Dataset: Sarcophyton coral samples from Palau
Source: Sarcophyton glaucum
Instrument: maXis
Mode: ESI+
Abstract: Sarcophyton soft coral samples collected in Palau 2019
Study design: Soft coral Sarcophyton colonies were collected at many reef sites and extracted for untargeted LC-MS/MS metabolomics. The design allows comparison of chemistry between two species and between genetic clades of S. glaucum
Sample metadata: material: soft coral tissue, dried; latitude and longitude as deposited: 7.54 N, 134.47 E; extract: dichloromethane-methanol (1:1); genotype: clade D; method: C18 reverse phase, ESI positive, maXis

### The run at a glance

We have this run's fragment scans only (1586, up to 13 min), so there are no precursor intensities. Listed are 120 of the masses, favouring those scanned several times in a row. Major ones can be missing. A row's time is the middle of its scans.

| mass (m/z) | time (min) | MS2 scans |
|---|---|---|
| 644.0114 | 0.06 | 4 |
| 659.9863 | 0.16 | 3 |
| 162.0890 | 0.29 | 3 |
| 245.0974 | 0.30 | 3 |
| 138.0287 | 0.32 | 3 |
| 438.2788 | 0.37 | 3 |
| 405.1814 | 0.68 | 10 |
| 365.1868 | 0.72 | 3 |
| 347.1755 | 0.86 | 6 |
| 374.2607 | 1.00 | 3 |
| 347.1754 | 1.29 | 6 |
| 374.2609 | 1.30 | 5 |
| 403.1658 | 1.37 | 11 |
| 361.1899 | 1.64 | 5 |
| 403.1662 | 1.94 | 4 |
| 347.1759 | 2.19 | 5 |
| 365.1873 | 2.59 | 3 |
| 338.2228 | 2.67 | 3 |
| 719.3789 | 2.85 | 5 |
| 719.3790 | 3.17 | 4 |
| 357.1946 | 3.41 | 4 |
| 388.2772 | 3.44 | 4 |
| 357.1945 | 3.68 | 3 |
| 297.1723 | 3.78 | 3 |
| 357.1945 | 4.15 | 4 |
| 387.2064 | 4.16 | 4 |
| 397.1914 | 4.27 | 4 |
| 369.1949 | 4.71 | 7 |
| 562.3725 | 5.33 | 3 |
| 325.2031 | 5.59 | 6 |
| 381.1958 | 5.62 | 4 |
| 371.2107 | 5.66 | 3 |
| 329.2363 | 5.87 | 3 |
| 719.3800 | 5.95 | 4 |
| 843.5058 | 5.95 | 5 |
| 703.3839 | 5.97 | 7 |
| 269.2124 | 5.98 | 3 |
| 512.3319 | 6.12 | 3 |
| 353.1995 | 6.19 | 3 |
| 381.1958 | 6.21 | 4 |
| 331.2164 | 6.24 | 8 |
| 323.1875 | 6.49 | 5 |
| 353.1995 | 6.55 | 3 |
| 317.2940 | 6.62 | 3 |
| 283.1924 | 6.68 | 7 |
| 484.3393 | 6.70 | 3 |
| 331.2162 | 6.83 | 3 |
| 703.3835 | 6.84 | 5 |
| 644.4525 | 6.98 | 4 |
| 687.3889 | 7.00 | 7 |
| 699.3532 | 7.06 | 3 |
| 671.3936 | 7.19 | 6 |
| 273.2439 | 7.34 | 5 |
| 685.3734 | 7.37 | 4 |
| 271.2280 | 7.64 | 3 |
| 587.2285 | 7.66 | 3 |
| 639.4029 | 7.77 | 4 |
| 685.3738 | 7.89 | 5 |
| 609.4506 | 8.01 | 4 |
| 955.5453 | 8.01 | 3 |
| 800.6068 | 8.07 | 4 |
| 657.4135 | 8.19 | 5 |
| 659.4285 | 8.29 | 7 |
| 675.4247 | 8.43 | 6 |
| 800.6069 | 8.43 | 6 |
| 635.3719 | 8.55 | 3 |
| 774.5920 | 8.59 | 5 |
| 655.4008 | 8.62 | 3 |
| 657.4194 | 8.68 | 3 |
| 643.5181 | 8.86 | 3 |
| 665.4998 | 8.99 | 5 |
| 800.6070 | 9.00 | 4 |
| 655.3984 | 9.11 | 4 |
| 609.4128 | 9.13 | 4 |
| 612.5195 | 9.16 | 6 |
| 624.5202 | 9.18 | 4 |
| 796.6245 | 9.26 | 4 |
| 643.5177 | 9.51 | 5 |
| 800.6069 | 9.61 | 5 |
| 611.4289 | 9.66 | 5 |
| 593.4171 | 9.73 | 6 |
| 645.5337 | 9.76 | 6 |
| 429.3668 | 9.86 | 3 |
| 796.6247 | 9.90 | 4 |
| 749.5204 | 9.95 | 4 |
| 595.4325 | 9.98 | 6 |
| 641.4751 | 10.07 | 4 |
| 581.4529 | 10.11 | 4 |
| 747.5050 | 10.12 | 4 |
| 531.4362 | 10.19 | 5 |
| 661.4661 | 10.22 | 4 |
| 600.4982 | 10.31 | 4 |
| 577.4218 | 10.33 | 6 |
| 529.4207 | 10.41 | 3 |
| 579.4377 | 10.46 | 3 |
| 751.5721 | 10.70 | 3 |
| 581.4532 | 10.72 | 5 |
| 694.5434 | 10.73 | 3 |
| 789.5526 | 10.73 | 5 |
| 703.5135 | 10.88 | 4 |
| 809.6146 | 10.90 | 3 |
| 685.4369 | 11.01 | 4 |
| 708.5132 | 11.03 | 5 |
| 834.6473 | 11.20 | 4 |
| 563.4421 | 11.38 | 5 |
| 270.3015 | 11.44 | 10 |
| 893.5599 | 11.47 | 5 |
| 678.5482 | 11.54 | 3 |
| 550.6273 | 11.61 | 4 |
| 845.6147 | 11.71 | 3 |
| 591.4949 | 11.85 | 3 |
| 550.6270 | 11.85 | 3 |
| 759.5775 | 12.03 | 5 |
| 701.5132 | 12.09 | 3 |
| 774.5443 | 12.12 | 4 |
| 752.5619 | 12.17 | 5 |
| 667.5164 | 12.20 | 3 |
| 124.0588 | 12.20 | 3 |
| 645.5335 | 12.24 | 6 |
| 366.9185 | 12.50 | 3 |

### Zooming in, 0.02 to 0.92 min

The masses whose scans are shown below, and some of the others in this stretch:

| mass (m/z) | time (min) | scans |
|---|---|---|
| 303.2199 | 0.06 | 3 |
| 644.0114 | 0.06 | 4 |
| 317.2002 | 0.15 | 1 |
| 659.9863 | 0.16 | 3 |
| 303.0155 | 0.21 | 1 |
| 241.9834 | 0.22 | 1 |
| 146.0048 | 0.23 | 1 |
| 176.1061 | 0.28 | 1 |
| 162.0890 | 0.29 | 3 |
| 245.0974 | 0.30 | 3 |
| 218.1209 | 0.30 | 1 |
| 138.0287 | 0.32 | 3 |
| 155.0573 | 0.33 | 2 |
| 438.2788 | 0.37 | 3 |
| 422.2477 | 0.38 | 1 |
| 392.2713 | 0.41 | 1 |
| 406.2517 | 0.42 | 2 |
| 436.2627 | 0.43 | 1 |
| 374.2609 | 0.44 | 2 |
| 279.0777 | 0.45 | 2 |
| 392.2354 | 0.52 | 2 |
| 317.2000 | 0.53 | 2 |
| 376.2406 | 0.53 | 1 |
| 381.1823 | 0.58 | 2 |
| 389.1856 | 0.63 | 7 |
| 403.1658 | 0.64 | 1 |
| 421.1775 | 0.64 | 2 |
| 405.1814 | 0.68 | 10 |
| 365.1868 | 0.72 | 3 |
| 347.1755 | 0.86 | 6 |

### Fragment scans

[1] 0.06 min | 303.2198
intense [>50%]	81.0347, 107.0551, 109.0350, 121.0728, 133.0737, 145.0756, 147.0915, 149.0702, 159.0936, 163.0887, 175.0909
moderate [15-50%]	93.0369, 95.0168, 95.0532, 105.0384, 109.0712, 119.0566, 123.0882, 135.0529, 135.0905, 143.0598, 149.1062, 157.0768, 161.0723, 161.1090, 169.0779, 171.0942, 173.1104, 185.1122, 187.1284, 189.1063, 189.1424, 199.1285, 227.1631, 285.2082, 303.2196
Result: Mass differences fit H2O to 285.2082.

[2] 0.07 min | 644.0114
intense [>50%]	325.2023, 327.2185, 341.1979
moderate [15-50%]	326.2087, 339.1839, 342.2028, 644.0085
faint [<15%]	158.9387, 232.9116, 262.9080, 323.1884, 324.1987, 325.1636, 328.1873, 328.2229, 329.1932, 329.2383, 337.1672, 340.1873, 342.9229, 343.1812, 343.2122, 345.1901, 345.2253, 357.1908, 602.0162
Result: Reads as inorganic or metal-containing ion. A better scan would help confirm this. (p = 0.78)

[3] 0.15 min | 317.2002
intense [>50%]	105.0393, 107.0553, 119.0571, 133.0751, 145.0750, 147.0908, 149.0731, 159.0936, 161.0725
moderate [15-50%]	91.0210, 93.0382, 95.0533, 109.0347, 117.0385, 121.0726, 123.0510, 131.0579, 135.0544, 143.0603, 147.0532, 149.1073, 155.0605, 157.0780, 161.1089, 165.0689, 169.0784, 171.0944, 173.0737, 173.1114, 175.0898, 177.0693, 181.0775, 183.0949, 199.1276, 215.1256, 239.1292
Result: Fragments with one fitting formula: 149.1073 C9H13N2+, 143.0603 C9H7N2+.

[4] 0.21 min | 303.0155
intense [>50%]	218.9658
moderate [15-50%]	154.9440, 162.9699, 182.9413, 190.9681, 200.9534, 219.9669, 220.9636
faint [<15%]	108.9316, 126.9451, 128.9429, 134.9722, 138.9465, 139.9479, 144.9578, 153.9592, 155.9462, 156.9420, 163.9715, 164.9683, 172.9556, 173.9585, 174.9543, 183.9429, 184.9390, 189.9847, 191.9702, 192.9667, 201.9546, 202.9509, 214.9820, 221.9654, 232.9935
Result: Reads as inorganic or metal-containing ion. (p = 0.80)

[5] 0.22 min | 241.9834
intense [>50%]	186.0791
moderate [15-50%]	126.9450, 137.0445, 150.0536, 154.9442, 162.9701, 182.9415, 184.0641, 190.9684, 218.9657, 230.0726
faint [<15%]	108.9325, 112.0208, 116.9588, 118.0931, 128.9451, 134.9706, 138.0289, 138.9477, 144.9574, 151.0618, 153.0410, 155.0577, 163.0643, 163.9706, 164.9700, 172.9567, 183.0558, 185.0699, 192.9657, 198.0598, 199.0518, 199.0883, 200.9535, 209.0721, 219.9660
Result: Unknown.

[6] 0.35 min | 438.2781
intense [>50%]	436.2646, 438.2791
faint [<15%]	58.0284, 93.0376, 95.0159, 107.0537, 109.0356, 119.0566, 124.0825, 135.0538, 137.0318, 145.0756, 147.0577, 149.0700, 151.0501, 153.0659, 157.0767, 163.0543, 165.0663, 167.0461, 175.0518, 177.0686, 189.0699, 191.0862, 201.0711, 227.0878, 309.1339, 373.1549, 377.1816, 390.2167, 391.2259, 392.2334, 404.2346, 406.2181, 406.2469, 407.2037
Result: Fragments with one fitting formula: 153.0659 C7H9N2O2+.

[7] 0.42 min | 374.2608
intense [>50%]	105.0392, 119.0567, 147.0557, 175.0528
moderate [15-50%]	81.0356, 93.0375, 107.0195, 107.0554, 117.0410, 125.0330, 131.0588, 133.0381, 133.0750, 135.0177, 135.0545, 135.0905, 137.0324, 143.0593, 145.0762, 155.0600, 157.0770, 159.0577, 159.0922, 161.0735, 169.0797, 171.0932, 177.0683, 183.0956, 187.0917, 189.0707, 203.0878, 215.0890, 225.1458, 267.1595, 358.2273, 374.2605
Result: No confident match or formula.

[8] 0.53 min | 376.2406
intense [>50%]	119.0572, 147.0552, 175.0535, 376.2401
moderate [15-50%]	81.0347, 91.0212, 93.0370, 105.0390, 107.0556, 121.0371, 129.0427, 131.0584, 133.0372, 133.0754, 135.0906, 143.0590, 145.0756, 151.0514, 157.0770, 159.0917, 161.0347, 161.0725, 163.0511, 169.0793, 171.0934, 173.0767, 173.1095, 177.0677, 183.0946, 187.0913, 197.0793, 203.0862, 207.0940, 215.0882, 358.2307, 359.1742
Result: Unknown.

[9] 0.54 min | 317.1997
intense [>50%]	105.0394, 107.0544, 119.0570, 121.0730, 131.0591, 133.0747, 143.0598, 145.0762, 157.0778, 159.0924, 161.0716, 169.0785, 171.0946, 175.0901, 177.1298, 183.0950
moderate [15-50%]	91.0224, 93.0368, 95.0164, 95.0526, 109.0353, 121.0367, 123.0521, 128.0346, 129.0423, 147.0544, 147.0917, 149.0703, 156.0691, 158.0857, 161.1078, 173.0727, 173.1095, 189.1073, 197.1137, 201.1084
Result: Fragments with one fitting formula: 161.1078 C10H13N2+, 143.0598 C9H7N2+.

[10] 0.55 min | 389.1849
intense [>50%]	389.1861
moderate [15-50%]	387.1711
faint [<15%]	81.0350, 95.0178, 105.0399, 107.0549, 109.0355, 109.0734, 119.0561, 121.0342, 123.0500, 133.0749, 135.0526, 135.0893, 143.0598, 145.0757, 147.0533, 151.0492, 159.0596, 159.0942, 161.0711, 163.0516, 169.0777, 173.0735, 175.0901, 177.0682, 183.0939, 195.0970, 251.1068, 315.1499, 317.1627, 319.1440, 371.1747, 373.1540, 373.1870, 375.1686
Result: Ion formula probably C24H25N2O3+. May be an in-source fragment.

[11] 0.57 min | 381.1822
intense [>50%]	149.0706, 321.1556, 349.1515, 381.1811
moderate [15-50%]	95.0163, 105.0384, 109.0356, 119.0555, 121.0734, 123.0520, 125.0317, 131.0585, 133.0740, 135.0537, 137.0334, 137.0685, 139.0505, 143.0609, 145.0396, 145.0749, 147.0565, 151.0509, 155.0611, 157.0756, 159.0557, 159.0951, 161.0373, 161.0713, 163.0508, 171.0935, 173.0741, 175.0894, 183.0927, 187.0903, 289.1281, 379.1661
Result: Ion C22H25N2O4+, likely [M+H]+ of C22H24N2O4; structure open.

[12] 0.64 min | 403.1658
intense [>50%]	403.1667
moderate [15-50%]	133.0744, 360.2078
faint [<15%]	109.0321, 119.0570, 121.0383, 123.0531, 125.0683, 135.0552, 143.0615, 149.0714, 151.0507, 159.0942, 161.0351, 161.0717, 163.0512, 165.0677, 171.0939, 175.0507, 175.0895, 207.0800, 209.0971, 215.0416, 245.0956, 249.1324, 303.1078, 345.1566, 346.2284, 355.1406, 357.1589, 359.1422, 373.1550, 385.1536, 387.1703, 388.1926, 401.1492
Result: Ion formula probably C24H23N2O4+. Another ion of the same compound would help confirm this.

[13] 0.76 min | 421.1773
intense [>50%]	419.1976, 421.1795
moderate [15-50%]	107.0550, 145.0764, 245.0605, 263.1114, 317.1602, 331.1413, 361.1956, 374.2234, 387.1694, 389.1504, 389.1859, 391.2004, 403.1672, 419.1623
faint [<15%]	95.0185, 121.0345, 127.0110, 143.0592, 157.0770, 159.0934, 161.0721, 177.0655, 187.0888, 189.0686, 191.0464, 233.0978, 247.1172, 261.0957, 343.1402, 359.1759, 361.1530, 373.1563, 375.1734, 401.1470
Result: Mass differences fit CH4O to 389.1504.

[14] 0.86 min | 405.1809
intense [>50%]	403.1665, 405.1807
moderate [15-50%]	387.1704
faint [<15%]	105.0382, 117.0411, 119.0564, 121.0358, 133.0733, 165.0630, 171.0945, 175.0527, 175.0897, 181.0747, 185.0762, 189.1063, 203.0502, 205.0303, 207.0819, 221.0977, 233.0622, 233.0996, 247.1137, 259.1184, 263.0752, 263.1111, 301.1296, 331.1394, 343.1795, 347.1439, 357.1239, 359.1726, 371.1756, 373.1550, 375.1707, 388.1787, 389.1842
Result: Ion formula probably C24H25N2O4+. A better scan would help confirm this.

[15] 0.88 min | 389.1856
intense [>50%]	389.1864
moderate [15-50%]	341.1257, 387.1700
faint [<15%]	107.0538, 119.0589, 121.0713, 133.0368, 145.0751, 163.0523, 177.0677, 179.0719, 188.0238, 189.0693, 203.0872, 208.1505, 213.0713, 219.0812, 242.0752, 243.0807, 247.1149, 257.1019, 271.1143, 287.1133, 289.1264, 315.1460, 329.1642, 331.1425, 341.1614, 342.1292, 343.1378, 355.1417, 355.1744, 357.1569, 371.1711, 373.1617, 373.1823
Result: Ion formula probably C24H25N2O3+. A better scan would help confirm this.

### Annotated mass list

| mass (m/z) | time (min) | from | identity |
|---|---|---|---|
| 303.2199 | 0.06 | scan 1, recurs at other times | unknown (perhaps background, or a peak's tail) |
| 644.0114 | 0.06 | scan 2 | probably an inorganic or metal-containing ion |
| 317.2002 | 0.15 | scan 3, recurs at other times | unknown (perhaps background, or a peak's tail) |
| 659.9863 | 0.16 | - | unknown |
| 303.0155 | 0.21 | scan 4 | probably an inorganic or metal-containing ion |
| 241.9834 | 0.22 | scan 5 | unknown |
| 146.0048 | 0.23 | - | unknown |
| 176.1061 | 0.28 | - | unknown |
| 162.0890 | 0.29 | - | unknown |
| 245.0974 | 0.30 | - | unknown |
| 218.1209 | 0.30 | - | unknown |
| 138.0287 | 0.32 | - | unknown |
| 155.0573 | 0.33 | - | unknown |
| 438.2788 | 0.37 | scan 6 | unknown |
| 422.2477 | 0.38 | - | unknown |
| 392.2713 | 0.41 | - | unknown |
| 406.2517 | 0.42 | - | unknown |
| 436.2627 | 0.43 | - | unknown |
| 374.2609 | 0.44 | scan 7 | unknown |
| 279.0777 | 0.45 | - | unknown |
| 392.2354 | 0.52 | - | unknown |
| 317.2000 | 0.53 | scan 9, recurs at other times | unknown (perhaps background, or a peak's tail) |
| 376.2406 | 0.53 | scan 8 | unknown |
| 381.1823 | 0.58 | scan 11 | probably C22H24N2O4 [M+H]+ |
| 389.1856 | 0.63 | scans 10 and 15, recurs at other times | tentatively C24H25N2O3+ (perhaps background, or a peak's tail) |
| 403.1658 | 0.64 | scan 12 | tentatively C24H23N2O4+ |
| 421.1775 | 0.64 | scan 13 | unknown |
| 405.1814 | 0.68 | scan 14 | tentatively C24H25N2O4+ |
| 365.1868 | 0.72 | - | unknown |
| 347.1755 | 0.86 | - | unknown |